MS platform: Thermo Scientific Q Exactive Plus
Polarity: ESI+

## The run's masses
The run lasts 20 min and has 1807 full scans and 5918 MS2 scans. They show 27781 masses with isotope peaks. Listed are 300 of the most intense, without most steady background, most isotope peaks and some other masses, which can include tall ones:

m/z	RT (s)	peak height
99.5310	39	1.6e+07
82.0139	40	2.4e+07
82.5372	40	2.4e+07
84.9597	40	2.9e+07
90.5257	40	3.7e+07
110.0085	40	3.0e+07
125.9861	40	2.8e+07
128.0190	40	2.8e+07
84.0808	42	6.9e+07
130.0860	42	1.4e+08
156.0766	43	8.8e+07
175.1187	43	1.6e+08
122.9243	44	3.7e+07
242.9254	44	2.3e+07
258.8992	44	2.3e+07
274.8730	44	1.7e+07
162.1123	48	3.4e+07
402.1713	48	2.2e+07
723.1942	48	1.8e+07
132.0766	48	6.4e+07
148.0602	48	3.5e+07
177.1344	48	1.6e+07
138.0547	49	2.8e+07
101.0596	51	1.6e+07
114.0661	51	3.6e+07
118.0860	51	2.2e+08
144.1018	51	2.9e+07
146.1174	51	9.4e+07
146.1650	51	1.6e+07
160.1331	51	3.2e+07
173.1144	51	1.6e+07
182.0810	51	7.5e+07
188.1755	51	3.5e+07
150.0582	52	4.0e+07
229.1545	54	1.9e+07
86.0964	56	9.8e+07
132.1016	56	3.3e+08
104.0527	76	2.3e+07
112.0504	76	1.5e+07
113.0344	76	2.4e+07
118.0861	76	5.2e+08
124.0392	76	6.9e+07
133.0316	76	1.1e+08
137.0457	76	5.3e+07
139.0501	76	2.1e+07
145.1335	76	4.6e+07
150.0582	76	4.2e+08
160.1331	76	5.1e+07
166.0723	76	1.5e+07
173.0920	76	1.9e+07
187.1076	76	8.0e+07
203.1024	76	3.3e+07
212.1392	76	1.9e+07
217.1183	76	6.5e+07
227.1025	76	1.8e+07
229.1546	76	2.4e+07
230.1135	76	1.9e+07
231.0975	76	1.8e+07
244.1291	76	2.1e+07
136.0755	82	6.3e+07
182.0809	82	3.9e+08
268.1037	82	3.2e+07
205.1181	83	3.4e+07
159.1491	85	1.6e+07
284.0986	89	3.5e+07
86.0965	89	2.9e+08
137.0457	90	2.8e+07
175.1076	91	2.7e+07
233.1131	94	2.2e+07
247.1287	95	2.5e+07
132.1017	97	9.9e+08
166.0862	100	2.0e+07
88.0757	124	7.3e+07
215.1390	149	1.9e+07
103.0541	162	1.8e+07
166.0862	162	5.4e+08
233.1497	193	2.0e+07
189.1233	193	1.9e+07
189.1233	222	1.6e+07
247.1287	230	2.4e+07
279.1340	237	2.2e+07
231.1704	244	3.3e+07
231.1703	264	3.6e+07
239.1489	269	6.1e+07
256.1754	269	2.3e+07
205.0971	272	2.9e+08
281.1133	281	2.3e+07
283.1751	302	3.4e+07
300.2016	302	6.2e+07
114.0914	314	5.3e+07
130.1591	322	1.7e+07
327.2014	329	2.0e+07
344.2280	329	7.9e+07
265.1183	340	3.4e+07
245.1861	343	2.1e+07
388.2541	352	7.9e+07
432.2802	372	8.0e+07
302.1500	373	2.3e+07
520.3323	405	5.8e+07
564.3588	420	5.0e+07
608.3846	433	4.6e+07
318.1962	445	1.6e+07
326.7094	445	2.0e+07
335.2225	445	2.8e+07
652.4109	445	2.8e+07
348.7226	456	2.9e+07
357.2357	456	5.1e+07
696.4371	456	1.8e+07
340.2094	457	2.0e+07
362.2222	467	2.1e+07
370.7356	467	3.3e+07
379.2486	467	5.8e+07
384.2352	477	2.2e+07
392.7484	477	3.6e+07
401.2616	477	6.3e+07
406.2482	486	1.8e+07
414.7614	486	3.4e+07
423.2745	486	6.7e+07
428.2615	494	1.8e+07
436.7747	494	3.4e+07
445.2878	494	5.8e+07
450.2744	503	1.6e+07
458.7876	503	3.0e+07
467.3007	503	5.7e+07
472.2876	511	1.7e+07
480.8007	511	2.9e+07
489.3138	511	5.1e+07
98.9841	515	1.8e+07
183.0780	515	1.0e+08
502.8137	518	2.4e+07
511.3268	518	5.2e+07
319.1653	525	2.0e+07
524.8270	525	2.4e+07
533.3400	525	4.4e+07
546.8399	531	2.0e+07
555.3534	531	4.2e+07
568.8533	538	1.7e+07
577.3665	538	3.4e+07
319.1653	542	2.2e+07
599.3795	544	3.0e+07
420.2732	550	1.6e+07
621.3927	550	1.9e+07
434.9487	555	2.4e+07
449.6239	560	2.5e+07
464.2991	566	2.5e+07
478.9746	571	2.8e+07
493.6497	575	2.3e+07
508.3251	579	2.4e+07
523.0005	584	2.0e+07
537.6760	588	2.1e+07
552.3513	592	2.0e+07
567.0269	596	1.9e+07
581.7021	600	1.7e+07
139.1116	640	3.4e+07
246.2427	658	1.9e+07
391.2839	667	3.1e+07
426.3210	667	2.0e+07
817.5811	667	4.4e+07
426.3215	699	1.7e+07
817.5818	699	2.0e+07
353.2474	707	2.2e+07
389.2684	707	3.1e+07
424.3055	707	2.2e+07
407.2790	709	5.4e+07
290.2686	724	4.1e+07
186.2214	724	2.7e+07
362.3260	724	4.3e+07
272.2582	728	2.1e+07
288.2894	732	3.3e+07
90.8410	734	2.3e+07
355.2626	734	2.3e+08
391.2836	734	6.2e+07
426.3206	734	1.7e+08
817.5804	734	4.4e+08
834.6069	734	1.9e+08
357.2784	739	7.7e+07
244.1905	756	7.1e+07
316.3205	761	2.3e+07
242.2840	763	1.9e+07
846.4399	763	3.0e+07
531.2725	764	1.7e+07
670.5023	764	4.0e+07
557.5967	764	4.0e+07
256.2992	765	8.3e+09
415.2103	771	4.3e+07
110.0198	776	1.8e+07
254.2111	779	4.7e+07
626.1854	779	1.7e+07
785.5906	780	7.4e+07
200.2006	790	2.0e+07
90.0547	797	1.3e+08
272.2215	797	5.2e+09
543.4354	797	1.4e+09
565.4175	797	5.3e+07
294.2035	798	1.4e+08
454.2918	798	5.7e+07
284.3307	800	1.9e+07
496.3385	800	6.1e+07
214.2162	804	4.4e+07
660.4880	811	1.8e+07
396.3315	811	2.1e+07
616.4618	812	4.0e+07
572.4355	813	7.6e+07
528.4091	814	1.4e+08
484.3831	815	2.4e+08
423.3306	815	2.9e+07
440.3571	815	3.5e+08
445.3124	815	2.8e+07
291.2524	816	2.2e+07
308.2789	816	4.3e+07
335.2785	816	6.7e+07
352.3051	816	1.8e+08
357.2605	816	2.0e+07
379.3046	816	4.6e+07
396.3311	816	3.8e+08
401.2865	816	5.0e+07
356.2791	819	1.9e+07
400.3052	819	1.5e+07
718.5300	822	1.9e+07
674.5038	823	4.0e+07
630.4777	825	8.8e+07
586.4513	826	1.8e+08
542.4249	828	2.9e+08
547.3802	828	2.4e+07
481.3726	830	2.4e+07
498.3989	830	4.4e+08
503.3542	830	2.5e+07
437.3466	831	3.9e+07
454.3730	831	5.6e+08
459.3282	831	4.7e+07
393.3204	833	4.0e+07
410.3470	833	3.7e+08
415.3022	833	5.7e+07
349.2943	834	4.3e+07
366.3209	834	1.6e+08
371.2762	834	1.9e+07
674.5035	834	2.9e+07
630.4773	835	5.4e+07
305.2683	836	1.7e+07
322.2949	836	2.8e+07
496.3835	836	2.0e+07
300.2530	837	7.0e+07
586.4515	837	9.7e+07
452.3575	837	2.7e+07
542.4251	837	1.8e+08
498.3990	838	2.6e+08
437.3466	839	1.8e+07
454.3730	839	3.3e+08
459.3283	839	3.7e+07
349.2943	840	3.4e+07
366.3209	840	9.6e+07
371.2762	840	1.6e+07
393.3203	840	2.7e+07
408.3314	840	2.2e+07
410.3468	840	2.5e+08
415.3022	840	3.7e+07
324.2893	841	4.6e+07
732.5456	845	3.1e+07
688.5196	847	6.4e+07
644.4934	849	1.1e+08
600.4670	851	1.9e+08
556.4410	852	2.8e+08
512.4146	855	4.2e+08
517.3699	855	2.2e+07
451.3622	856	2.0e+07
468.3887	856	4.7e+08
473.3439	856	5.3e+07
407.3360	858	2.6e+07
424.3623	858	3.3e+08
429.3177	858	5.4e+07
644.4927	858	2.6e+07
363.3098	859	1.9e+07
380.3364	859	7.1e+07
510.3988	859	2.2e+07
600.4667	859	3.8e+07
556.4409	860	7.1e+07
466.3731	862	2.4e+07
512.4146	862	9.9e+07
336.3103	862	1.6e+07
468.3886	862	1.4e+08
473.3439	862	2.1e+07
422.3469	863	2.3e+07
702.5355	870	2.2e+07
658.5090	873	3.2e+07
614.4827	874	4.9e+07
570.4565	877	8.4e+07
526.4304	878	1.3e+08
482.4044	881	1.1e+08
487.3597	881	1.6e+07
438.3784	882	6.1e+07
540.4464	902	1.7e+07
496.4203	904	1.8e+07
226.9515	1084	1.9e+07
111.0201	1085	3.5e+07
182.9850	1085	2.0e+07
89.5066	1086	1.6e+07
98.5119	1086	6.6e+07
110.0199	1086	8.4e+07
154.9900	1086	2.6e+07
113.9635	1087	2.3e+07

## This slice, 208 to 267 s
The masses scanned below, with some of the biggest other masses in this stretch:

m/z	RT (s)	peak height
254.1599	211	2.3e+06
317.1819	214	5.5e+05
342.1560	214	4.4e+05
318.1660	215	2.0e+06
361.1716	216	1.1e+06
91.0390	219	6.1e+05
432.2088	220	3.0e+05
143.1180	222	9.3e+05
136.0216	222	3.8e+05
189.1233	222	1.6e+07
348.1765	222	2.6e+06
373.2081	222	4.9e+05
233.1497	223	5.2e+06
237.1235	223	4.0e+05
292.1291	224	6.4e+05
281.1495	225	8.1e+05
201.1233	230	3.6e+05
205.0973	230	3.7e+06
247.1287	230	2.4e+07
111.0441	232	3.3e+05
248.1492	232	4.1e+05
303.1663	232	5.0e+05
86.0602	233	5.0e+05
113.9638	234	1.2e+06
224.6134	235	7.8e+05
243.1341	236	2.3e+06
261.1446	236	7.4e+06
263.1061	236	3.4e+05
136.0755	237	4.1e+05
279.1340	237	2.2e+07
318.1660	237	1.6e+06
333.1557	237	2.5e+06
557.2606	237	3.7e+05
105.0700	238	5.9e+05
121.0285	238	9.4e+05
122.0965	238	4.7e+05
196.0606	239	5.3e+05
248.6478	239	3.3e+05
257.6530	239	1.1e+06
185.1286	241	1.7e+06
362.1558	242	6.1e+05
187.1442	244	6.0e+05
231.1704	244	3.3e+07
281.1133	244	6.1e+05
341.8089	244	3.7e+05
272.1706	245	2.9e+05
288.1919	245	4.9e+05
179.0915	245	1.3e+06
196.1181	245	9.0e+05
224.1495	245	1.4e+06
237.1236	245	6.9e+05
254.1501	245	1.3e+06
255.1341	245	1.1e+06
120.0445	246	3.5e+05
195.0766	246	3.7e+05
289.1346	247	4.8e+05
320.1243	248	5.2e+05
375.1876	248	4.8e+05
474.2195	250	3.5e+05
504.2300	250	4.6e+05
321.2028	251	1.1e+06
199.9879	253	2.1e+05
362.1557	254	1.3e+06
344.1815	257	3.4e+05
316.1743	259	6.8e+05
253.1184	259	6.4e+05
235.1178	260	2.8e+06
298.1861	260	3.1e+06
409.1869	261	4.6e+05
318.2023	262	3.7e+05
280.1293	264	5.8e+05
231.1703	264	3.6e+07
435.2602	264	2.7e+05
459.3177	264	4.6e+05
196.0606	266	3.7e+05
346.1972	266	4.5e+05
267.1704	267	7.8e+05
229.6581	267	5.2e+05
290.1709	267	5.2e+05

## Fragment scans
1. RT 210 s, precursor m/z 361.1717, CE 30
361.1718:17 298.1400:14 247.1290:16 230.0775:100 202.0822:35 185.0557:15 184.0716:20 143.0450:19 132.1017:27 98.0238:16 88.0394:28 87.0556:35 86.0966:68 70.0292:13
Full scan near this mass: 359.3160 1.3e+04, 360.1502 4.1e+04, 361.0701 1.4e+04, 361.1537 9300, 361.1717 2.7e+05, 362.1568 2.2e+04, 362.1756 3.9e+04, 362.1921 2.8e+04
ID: C14H25N4O7+; most likely C14H24N4O7 as [M+H]+. No structure assigned.
Peak formulas, by exact mass:
- 361.1718 C14H25N4O7+ (precursor)
- 298.1400 C13H20N3O5+ (loss of CH5NO2)
- 247.1290 C10H19N2O5+
- 230.0775 C8H12N3O5+
- 202.0822 C7H12N3O4+
- 185.0557 C7H9N2O4+
- 184.0716 C7H10N3O3+
- 143.0450 C5H7N2O3+
- 132.1017 C6H14NO2+
- 98.0238 C4H4NO2+
- 88.0394 C3H6NO2+
- 87.0556 C3H7N2O+
- 86.0966 C5H12N+
- 70.0292 C3H4NO+

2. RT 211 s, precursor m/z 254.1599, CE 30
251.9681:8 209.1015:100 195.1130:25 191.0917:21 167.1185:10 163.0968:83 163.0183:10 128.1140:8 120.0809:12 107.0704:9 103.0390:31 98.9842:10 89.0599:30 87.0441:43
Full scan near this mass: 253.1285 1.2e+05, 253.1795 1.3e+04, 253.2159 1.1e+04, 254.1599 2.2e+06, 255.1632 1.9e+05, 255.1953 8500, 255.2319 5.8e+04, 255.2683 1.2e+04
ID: Composition C10H24NO6+; not identified further.
Peak formulas, by exact mass:
- 209.1015 C8H17O6+ (loss of C2H7N)
- 191.0917 C8H15O5+
- 163.0968 C7H15O4+ (loss of C3H9NO2)
- 107.0704 C4H11O3+
- 103.0390 C4H7O3+
- 89.0599 C4H9O2+
- 87.0441 C4H7O2+

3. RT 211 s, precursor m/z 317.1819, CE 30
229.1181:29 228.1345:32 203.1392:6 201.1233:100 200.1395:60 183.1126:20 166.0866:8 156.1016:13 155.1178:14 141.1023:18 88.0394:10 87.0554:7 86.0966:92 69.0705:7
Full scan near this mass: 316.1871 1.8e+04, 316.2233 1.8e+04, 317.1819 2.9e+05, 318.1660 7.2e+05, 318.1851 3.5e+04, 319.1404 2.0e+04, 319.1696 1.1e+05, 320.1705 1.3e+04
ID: C13H25N4O5+; most likely C13H24N4O5 as [M+H]+. No structure assigned.
Peak formulas, by exact mass:
- 229.1181 C10H17N2O4+ (loss of C3H8N2O)
- 228.1345 C10H18N3O3+ (loss of C3H7NO2)
- 203.1392 C9H19N2O3+
- 201.1233 C9H17N2O3+
- 200.1395 C9H18N3O2+
- 183.1126 C9H15N2O2+
- 166.0866 C9H12NO2+
- 156.1016 C8H14NO2+
- 155.1178 C8H15N2O+
- 141.1023 C7H13N2O+
- 88.0394 C3H6NO2+
- 87.0554 C3H7N2O+
- 86.0966 C5H12N+
- 69.0705 C5H9+

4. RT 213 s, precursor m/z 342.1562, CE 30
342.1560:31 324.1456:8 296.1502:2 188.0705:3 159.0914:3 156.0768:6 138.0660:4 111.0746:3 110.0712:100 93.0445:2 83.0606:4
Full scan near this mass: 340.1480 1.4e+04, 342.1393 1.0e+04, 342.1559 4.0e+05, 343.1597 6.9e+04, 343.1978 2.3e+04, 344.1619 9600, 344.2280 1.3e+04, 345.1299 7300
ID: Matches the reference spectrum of His Trp from METLIN. Formula C17H19N5O3, ion [M+H]+, structure NC(Cc1c[nH]cn1)C(=O)NC(Cc1c[nH]c2ccccc12)C(=O)O.
Peak formulas, by exact mass:
- 342.1560 C17H20N5O3+ (precursor)
- 324.1456 C17H18N5O2+ (loss of H2O)
- 296.1502 C16H18N5O+ (loss of CH2O2)
- 188.0705 C11H10NO2+ from *C(Cc1c[nH]c2ccccc12)C(=O)O
- 159.0914 C10H11N2+ tryptophan immonium
- 156.0768 C6H10N3O2+
- 138.0660 C6H8N3O+ from *C(=O)C(N)Cc1c[nH]cn1
- 110.0712 C5H8N3+ histidine immonium
- 83.0606 C4H7N2+ from *Cc1c[nH]cn1

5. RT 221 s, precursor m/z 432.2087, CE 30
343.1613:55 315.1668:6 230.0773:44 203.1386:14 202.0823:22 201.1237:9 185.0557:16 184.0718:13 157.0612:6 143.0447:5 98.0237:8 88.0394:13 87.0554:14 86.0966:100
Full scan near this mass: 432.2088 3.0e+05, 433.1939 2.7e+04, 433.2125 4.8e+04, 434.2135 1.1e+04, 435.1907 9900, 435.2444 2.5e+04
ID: Best ion formula, uncertain: C17H30N5O8+.
Peak formulas, by exact mass:
- 343.1613 C14H23N4O6+ (loss of C3H7NO2)
- 315.1668 C13H23N4O5+
- 230.0773 C8H12N3O5+
- 203.1386 C9H19N2O3+
- 202.0823 C7H12N3O4+
- 201.1237 C9H17N2O3+
- 185.0557 C7H9N2O4+
- 184.0718 C7H10N3O3+
- 157.0612 C6H9N2O3+
- 143.0447 C5H7N2O3+
- 98.0237 C4H4NO2+
- 88.0394 C3H6NO2+
- 87.0554 C3H7N2O+
- 86.0966 C5H12N+

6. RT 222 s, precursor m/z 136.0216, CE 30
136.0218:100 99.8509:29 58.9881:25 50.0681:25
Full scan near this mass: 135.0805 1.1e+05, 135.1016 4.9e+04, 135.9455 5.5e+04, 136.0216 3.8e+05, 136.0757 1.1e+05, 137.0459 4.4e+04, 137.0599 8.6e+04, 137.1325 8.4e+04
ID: Best ion formula, uncertain: C7H6NS+.

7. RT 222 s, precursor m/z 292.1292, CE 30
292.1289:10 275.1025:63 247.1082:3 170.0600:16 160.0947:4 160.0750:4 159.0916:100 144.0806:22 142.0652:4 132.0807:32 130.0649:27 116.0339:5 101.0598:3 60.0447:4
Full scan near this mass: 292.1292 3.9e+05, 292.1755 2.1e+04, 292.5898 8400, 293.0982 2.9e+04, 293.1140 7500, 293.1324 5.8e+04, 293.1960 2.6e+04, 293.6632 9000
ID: Likely Trp-Ser, NC(Cc1c[nH]c2ccccc12)C(=O)NC(CO)C(=O)O or a close isomer (C14H17N3O4, [M+H]+).
Peak formulas, by exact mass:
- 292.1289 C14H18N3O4+ (precursor)
- 275.1025 C14H15N2O4+ (loss of NH3)
- 170.0600 C11H8NO+
- 159.0916 C10H11N2+
- 144.0806 C10H10N+
- 132.0807 C9H10N+
- 130.0649 C9H8N+
- 116.0339 C4H6NO3+

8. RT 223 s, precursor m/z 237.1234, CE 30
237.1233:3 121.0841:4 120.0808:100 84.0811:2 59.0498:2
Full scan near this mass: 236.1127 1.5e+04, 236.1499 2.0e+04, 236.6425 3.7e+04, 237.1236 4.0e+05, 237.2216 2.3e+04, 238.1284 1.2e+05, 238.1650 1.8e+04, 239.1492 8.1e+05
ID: C12H17N2O3+; most likely C12H16N2O3 as [M+H]+. No structure assigned.
Peak formulas, by exact mass:
- 237.1233 C12H17N2O3+ (precursor)
- 120.0808 C8H10N+

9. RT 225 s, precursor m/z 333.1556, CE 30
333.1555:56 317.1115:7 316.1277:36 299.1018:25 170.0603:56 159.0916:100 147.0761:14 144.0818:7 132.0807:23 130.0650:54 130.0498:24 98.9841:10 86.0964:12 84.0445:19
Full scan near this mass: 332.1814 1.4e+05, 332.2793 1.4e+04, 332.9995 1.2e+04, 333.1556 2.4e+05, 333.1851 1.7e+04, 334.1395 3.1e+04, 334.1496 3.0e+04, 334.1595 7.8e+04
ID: [M+H]+ of C16H20N4O4; a weak lead is tryptophylglutamine, NC(=O)CCC(NC(=O)C(N)Cc1c[nH]c2ccccc12)C(=O)O or something close to it. Class: Carboxylic acids and derivatives.
Peak formulas, by exact mass:
- 333.1555 C16H21N4O4+ (precursor)
- 316.1277 C16H18N3O4+ (loss of NH3)
- 170.0603 C11H8NO+
- 159.0916 C10H11N2+
- 147.0761 C5H11N2O3+
- 132.0807 C9H10N+
- 130.0650 C9H8N+
- 130.0498 C5H8NO3+
- 86.0964 C5H12N+
- 84.0445 C4H6NO+

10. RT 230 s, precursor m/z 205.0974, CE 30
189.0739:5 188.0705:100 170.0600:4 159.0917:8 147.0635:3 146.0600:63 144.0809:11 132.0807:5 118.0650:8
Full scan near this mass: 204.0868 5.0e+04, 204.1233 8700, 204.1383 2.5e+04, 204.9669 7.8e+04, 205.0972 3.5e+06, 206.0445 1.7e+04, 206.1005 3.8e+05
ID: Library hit: Tryptophan; C11H12N2O2; [M+H]+; NC(Cc1c[nH]c2ccccc12)C(=O)O. Alternative with the same formula: O=C(O)CNCc1c[nH]c2ccccc12.
Peak formulas, by exact mass:
- 188.0705 C11H10NO2+ (loss of NH3)
- 170.0600 C11H8NO+ (loss of H2O + NH3)
- 159.0917 C10H11N2+ (loss of CH2O2)
- 146.0600 C9H8NO+ (loss of C2H5NO)
- 144.0809 C10H10N+ (loss of CH3NO2)
- 132.0807 C9H10N+ (loss of C2H3NO2)
- 118.0650 C8H8N+ (loss of C3H5NO2)

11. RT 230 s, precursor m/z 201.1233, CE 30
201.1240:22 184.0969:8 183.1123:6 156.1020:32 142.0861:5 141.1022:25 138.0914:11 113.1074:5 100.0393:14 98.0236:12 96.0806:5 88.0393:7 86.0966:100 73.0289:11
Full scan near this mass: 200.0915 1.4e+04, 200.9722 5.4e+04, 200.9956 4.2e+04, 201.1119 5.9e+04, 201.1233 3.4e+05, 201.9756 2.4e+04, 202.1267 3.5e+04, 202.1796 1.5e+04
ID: Composition C9H17N2O3+; not identified further.
Peak formulas, by exact mass:
- 201.1240 C9H17N2O3+ (precursor)
- 184.0969 C9H14NO3+ (loss of NH3)
- 183.1123 C9H15N2O2+ (loss of H2O)
- 156.1020 C8H14NO2+ (loss of CH3NO)
- 142.0861 C7H12NO2+ (loss of C2H5NO)
- 141.1022 C7H13N2O+ (loss of C2H4O2)
- 138.0914 C8H12NO+ (loss of CH5NO2)
- 113.1074 C6H13N2+ (loss of C3H4O3)
- 100.0393 C4H6NO2+
- 98.0236 C4H4NO2+
- 96.0806 C6H10N+
- 88.0393 C3H6NO2+
- 86.0966 C5H12N+
- 73.0289 C3H5O2+

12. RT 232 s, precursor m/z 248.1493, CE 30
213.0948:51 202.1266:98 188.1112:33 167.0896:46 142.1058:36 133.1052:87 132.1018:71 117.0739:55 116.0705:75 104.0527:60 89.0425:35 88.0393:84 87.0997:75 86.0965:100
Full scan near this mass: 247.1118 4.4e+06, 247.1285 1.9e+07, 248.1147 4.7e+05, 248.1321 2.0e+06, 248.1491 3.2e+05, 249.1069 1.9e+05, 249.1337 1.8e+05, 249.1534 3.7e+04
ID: Composition C11H22NO5+; not identified further. A better scan would help confirm this. Some main peaks are unassigned, so the spectrum may be mixed. The spectrum may be mixed.

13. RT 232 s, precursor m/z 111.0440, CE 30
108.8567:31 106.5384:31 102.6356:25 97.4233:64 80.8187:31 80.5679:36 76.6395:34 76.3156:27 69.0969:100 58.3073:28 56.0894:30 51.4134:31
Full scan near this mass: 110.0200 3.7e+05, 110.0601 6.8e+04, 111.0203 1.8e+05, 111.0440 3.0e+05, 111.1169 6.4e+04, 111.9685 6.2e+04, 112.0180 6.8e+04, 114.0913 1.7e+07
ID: Best ion formula, uncertain: C6H7O2+. May be an in-source fragment. Some main peaks are unassigned, so the spectrum may be mixed. The spectrum may be mixed.

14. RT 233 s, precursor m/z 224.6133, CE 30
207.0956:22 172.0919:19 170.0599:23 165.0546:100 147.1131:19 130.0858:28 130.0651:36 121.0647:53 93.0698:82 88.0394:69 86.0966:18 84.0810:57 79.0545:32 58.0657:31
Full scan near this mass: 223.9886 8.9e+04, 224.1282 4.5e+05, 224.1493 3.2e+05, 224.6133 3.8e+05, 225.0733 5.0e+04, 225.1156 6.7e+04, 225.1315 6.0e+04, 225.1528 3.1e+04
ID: Unknown. The spectrum may be mixed.

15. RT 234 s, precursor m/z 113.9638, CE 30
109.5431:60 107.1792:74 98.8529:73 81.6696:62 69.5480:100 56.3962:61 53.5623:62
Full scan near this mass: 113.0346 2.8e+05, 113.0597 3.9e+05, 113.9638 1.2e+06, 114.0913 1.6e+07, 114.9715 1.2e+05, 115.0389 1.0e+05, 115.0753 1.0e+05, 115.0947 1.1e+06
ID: Likely inorganic or metal-containing ion. A better scan would help confirm this. The spectrum may be mixed.

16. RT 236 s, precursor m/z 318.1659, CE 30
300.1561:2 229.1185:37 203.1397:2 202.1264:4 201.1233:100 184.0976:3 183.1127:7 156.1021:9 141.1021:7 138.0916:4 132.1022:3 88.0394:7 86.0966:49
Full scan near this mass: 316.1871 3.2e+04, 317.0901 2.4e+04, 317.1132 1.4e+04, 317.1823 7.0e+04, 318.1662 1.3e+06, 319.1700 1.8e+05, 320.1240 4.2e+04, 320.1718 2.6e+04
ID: C13H24N3O6+; most likely C13H23N3O6 as [M+H]+. No structure assigned. Class: Polypeptides.
Peak formulas, by exact mass:
- 229.1185 C10H17N2O4+ (loss of C3H7NO2)
- 201.1233 C9H17N2O3+
- 183.1127 C9H15N2O2+
- 156.1021 C8H14NO2+
- 141.1021 C7H13N2O+
- 88.0394 C3H6NO2+
- 86.0966 C5H12N+
Candidates for C13H23N3O6 [M+H]+, with the chance of each:
- 0.12 Asp-Ile-Ala, CCC(C)C(NC(=O)C(N)CC(=O)O)C(=O)NC(C)C(=O)O
- 0.11 Asp-Leu-Ala, CC(C)CC(NC(=O)C(N)CC(=O)O)C(=O)NC(C)C(=O)O
- 0.77 none of these

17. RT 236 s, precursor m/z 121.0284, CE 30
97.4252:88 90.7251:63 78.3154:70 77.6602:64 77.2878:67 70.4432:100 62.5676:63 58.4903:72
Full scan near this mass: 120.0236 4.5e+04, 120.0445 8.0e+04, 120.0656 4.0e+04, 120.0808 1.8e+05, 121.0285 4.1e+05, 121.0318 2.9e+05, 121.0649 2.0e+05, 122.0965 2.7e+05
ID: Composition C7H5O2+; not identified further. May be an in-source fragment. Some main peaks are unassigned, so the spectrum may be mixed. The spectrum may be mixed.

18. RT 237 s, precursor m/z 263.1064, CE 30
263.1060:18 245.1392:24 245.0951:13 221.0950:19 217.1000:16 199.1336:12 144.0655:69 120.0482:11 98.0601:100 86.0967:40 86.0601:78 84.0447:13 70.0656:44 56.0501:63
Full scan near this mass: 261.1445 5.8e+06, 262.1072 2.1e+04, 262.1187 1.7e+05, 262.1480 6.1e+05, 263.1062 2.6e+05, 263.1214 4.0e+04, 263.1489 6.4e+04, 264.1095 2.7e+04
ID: Tentatively 2-acetamido-4-(2-acetamidoethylsulfanyl)butanoic acid, CC(=O)NCCSCCC(NC(C)=O)C(=O)O (C10H18N2O4S, [M+H]+).
Peak formulas, by exact mass:
- 263.1060 C10H19N2O4S+ (precursor)
- 245.0951 C10H17N2O3S+ (loss of H2O)
- 221.0950 C8H17N2O3S+ (loss of C2H2O)
- 217.1000 C9H17N2O2S+ (loss of CH2O2)
- 144.0655 C6H10NO3+
- 120.0482 C4H10NOS+
- 98.0601 C5H8NO+
- 86.0967 C5H12N+
- 86.0601 C4H8NO+
- 84.0447 C4H6NO+
- 70.0656 C4H8N+
- 56.0501 C3H6N+
Candidates for C10H18N2O4S [M+H]+, with the chance of each:
- 0.64 2-acetamido-4-(2-acetamidoethylsulfanyl)butanoic acid, CC(=O)NCCSCCC(NC(C)=O)C(=O)O
- 0.36 none of these

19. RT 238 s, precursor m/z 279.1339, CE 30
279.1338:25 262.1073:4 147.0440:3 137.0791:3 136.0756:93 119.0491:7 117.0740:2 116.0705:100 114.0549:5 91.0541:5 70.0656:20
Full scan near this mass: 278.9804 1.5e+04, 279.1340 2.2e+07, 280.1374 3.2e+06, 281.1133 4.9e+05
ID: Putatively tyrosyl-proline (C14H18N2O4, [M+H]+): NC(Cc1ccc(O)cc1)C(=O)N1CCCC1C(=O)O Stereochemistry is not determined.
Peak formulas, by exact mass:
- 279.1338 C14H19N2O4+ (precursor)
- 262.1073 C14H16NO4+ (loss of NH3)
- 147.0440 C9H7O2+
- 136.0756 C8H10NO+ tyrosine immonium
- 119.0491 C8H7O+
- 116.0705 C5H10NO2+ from *N1CCCC1C(=O)O
- 114.0549 C5H8NO2+ from *N1CCCC1C(=O)O
- 91.0541 C7H7+ benzyl/tropylium
- 70.0656 C4H8N+ pyrrolinium (proline/pyrrolidine immonium)

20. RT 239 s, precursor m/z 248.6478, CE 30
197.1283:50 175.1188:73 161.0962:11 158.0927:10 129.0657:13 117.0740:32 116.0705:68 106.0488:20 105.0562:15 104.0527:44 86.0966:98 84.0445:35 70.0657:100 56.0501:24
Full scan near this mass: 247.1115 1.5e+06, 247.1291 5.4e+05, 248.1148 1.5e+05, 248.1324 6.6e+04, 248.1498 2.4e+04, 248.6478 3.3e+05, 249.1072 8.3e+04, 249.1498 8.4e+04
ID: No annotation. The spectrum may be mixed.

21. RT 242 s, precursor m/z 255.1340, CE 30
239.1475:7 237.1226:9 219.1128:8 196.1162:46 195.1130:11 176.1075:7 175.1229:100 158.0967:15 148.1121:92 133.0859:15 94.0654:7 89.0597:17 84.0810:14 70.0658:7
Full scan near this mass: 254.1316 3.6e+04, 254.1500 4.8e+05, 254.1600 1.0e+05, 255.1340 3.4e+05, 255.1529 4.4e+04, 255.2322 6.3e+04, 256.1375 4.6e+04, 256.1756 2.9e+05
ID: Tentatively pyrraline, NC(CCCCn1c(C=O)ccc1CO)C(=O)O (C12H18N2O4, [M+H]+).
Peak formulas, by exact mass:
- 237.1226 C12H17N2O3+ (loss of H2O)
- 219.1128 C12H15N2O2+ (loss of 2 H2O)
- 195.1130 C10H15N2O2+ (loss of C2H4O2)
- 176.1075 C11H14NO+ (loss of CH5NO3)
- 175.1229 C11H15N2+ (loss of CH4O4)
- 158.0967 C11H12N+
- 148.1121 C10H14N+
- 133.0859 C6H13O3+
- 94.0654 C6H8N+
- 89.0597 C4H9O2+
- 84.0810 C5H10N+
- 70.0658 C4H8N+
Candidates for C12H18N2O4 [M+H]+, with the chance of each:
- 0.53 pyrraline, NC(CCCCn1c(C=O)ccc1CO)C(=O)O
- 0.47 none of these

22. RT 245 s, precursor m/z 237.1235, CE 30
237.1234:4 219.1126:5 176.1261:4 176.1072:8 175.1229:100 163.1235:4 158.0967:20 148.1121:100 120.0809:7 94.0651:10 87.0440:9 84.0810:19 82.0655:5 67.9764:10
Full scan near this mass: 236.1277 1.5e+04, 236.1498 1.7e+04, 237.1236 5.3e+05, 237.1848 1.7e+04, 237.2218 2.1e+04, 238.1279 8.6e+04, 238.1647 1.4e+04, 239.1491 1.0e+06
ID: Elutes with scan 21, and the two masses fit one molecule, C12H18N2O4, as [M+H]+ there and [M+H-H2O]+ here. The ion is then C12H17N2O3+.
Peak formulas, by exact mass:
- 237.1234 C12H17N2O3+ (precursor)
- 219.1126 C12H15N2O2+ (loss of H2O)
- 176.1072 C11H14NO+ (loss of CH3NO2)
- 175.1229 C11H15N2+ (loss of CH2O3)
- 163.1235 C10H15N2+ (loss of C2H2O3)
- 158.0967 C11H12N+ (loss of CH5NO3)
- 148.1121 C10H14N+ (loss of C2H3NO3)
- 120.0809 C8H10N+
- 94.0651 C6H8N+
- 87.0440 C4H7O2+
- 84.0810 C5H10N+
- 82.0655 C5H8N+
Candidates for C12H18N2O4 [M+H-H2O]+, with the chance of each:
- 0.25 pyrraline, NC(CCCCn1c(C=O)ccc1CO)C(=O)O
- 0.75 none of these

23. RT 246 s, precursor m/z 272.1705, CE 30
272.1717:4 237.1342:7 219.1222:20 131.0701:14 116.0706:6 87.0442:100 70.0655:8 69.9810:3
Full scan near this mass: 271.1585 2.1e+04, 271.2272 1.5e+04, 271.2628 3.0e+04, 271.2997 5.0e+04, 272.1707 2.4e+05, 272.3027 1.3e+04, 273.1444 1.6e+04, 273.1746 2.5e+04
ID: C10H26NO7+; most likely C10H22O7 as [M+NH4]+. No structure assigned.
Peak formulas, by exact mass:
- 272.1717 C10H26NO7+ (precursor)
- 237.1342 C10H21O6+ (loss of H2O + NH3)
- 219.1222 C10H19O5+ (loss of 2 H2O + NH3)
- 131.0701 C6H11O3+
- 87.0442 C4H7O2+

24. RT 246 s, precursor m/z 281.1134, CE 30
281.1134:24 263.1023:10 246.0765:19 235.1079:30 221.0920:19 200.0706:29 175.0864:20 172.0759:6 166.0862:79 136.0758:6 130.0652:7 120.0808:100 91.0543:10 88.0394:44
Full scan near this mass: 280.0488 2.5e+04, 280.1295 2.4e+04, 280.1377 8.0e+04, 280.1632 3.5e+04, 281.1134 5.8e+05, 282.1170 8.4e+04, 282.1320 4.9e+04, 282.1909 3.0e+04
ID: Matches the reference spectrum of Asp-Phe. Formula C13H16N2O5, ion [M+H]+, structure NC(CC(=O)O)C(=O)NC(Cc1ccccc1)C(=O)O.
Peak formulas, by exact mass:
- 281.1134 C13H17N2O5+ (precursor)
- 263.1023 C13H15N2O4+ (loss of H2O)
- 246.0765 C13H12NO4+ (loss of H2O + NH3)
- 235.1079 C12H15N2O3+ (loss of CH2O2)
- 221.0920 C11H13N2O3+ from *C(N)C(=O)NC(Cc1ccccc1)C(=O)O
- 200.0706 C12H10NO2+
- 175.0864 C10H11N2O+
- 172.0759 C11H10NO+
- 166.0862 C9H12NO2+ from *NC(Cc1ccccc1)C(=O)O
- 130.0652 C9H8N+
- 120.0808 C8H10N+ phenylalanine immonium
- 91.0543 C7H7+ benzyl/tropylium
- 88.0394 C3H6NO2+

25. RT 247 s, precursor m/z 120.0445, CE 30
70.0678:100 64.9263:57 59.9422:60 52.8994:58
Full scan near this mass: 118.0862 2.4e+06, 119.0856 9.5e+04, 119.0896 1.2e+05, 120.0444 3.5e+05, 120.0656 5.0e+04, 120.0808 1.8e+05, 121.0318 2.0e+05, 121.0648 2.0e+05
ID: Best ion formula, uncertain: C7H6NO+. May be an in-source fragment. Some main peaks are unassigned, so the spectrum may be mixed.

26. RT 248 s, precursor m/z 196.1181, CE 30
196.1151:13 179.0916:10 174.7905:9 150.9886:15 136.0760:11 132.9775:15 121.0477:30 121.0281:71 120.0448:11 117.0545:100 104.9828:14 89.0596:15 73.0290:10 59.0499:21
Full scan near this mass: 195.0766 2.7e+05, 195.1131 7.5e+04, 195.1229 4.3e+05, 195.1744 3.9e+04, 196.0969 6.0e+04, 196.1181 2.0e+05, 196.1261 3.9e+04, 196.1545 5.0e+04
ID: Best ion formula, uncertain: C7H18NO5+. The spectrum may be mixed.

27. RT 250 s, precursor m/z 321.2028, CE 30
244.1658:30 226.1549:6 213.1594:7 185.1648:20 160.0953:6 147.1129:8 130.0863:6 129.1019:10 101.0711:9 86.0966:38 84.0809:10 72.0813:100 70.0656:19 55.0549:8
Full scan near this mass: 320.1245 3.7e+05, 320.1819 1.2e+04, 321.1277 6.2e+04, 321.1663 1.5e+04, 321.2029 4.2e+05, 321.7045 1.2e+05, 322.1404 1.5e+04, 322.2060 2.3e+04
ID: Low-mass fragments fit 147.1129 C6H15N2O2+, 130.0863 C6H12NO2+, 101.0711 C4H9N2O+, 86.0966 C5H12N+, 84.0809 C5H10N+, 72.0813 C4H10N+, 70.0656 C4H8N+, 55.0549 C4H7+.

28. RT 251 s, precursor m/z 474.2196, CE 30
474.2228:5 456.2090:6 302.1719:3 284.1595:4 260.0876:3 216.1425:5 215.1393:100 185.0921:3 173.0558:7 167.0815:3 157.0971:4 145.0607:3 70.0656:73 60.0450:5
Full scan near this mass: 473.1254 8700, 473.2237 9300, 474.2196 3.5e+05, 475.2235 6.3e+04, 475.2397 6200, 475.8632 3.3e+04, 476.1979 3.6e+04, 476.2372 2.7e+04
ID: Best ion formula, uncertain: C19H32N5O9+. Another ion of the same compound would help confirm this.
Peak formulas, by exact mass:
- 474.2228 C19H32N5O9+ (precursor)
- 456.2090 C19H30N5O8+ (loss of H2O)
- 215.1393 C10H19N2O3+
- 173.0558 C6H9N2O4+
- 157.0971 C7H13N2O2+
- 70.0656 C4H8N+
- 60.0450 C2H6NO+

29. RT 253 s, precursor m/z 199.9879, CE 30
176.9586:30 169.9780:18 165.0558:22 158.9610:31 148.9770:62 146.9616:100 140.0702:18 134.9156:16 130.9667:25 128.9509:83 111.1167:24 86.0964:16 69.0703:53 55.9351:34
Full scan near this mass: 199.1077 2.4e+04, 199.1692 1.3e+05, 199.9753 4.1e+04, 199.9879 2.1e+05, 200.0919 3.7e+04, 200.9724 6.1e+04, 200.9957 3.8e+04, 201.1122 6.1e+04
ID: Likely inorganic or metal-containing ion.

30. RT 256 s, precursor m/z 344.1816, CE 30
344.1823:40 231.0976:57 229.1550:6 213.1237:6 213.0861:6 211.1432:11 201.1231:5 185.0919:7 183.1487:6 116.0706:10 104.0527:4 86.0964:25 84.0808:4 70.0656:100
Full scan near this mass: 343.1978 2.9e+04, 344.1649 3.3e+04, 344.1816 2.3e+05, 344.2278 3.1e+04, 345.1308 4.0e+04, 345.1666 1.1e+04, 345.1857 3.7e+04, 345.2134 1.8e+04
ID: C15H26N3O6+; most likely C15H25N3O6 as [M+H]+. No structure assigned.
Peak formulas, by exact mass:
- 344.1823 C15H26N3O6+ (precursor)
- 231.0976 C9H15N2O5+
- 229.1550 C11H21N2O3+
- 213.1237 C10H17N2O3+
- 213.0861 C9H13N2O4+
- 211.1432 C11H19N2O2+
- 201.1231 C9H17N2O3+
- 185.0919 C8H13N2O3+
- 183.1487 C10H19N2O+
- 116.0706 C5H10NO2+
- 86.0964 C5H12N+
- 84.0808 C5H10N+
- 70.0656 C4H8N+
Candidates for C15H25N3O6 [M+H]+, with the chance of each:
- 0.49 Ile-Asp-Pro, CCC(C)C(N)C(=O)NC(CC(=O)O)C(=O)N1CCCC1C(=O)O
- 0.11 Leu-Asp-Pro, CC(C)CC(N)C(=O)NC(CC(=O)O)C(=O)N1CCCC1C(=O)O
- 0.40 none of these

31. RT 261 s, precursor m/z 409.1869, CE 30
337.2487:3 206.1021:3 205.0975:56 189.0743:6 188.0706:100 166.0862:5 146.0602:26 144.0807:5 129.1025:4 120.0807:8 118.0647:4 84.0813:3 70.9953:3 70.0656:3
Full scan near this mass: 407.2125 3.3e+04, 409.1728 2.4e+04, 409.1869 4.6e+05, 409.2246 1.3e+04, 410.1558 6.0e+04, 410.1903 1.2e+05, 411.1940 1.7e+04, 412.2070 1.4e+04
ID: Composition C22H25N4O4+; not identified further.
Peak formulas, by exact mass:
- 205.0975 C11H13N2O2+
- 188.0706 C11H10NO2+
- 166.0862 C9H12NO2+
- 146.0602 C9H8NO+
- 144.0807 C10H10N+
- 120.0807 C8H10N+

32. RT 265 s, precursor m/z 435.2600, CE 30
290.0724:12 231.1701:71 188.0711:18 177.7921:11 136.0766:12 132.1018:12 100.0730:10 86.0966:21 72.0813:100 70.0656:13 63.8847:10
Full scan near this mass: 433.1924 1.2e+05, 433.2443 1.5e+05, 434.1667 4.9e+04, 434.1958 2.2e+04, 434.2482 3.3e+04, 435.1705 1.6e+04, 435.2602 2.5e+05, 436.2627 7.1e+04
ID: C22H35N4O5+; most likely C22H34N4O5 as [M+H]+. No structure assigned. The call may need more than this one scan.
Peak formulas, by exact mass:
- 231.1701 C11H23N2O3+
- 188.0711 C11H10NO2+
- 136.0766 C8H10NO+
- 132.1018 C6H14NO2+
- 86.0966 C5H12N+
- 72.0813 C4H10N+
- 70.0656 C4H8N+

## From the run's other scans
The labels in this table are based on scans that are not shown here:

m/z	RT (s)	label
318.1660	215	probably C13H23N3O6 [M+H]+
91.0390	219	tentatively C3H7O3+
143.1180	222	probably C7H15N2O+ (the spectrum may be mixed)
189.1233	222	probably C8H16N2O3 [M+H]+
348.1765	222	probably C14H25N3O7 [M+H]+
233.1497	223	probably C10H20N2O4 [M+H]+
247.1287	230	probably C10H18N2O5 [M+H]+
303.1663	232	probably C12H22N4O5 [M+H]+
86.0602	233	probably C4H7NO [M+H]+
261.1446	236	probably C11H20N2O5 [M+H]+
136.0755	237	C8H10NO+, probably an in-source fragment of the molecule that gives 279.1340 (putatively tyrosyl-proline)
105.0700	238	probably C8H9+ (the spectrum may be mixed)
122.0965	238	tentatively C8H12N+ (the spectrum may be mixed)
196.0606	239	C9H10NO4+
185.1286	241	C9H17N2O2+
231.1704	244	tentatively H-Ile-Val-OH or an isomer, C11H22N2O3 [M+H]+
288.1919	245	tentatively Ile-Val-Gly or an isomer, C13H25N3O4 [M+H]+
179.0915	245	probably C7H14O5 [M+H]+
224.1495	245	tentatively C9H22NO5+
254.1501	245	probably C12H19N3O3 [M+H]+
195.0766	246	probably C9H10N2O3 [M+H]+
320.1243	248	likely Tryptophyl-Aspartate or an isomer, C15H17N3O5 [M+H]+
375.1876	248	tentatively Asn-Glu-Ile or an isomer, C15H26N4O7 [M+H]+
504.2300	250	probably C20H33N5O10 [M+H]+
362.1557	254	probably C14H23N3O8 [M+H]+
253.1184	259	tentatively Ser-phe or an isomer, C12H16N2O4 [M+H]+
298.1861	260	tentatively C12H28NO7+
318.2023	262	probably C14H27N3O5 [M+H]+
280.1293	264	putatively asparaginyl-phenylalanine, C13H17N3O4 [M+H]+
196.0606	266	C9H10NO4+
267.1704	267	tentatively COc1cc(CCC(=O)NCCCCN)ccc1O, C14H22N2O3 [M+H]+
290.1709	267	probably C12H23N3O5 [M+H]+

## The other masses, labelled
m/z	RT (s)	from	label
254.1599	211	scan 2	C10H24NO6+
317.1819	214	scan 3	probably C13H24N4O5 [M+H]+
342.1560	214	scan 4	putatively His Trp from METLIN, C17H19N5O3 [M+H]+
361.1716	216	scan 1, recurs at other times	probably C14H24N4O7 [M+H]+ (perhaps background, or a peak's tail)
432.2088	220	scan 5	tentatively C17H30N5O8+
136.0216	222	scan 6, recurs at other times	tentatively C7H6NS+ (perhaps background, or a peak's tail)
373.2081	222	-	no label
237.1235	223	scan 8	probably C12H16N2O3 [M+H]+
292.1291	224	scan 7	likely Trp-Ser or an isomer, C14H17N3O4 [M+H]+
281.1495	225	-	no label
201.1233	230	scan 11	C9H17N2O3+
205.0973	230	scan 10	putatively Tryptophan or an isomer, C11H12N2O2 [M+H]+
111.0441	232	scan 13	tentatively C6H7O2+ (the spectrum may be mixed)
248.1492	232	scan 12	probably C11H22NO5+ (the spectrum may be mixed)
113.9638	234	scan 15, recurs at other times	probably an inorganic or metal-containing ion (perhaps background, or a peak's tail)
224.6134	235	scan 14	no label
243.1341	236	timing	probably [M+H-H2O]+ of the molecule that gives 261.1446 (C11H20N2O5)
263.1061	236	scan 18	tentatively 2-acetamido-4-(2-acetamidoethylsulfanyl)butanoic acid, C10H18N2O4S [M+H]+
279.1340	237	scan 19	putatively tyrosyl-proline, C14H18N2O4 [M+H]+
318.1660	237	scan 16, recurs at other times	probably C13H23N3O6 [M+H]+ (perhaps background, or a peak's tail)
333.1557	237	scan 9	tentatively tryptophylglutamine or an isomer, C16H20N4O4 [M+H]+
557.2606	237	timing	probably [2M+H]+ of the molecule that gives 279.1340 (putatively tyrosyl-proline)
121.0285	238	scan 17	probably C7H5O2+ (the spectrum may be mixed)
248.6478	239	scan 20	no label
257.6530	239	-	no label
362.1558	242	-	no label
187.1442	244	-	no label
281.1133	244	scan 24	putatively Asp-Phe, C13H16N2O5 [M+H]+
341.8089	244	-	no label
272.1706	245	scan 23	probably C10H22O7 [M+NH4]+
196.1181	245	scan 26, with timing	probably [M+NH4]+ of the molecule that gives 179.0915 (C7H14O5)
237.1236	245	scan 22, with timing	probably [M+H-H2O]+ of the molecule that gives 255.1341 (tentatively pyrraline)
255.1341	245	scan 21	tentatively pyrraline, C12H18N2O4 [M+H]+
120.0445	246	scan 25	tentatively C7H6NO+ (the spectrum may be mixed)
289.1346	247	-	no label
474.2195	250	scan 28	tentatively C19H32N5O9+
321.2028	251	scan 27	no label
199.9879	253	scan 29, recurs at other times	probably an inorganic or metal-containing ion (perhaps background, or a peak's tail)
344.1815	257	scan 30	probably C15H25N3O6 [M+H]+
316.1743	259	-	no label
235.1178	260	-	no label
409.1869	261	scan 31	C22H25N4O4+
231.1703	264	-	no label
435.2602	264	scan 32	probably C22H34N4O5 [M+H]+
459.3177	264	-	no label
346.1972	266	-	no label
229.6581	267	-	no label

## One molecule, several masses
- At 236 s, 2 masses probably come from one molecule, C11H20N2O5: 261.1446 [M+H]+ and 243.1341 [M+H-H2O]+.
- At 237 s, 3 masses probably come from one molecule, putatively tyrosyl-proline (C14H18N2O4): 279.1340 [M+H]+, 557.2606 [2M+H]+ and 136.0755 fragment.
- At 245 s, 2 masses probably come from one molecule, tentatively pyrraline (C12H18N2O4): 255.1341 [M+H]+ and 237.1236 [M+H-H2O]+.
- At 245 s, 2 masses probably come from one molecule, C7H14O5: 179.0915 [M+H]+ and 196.1181 [M+NH4]+.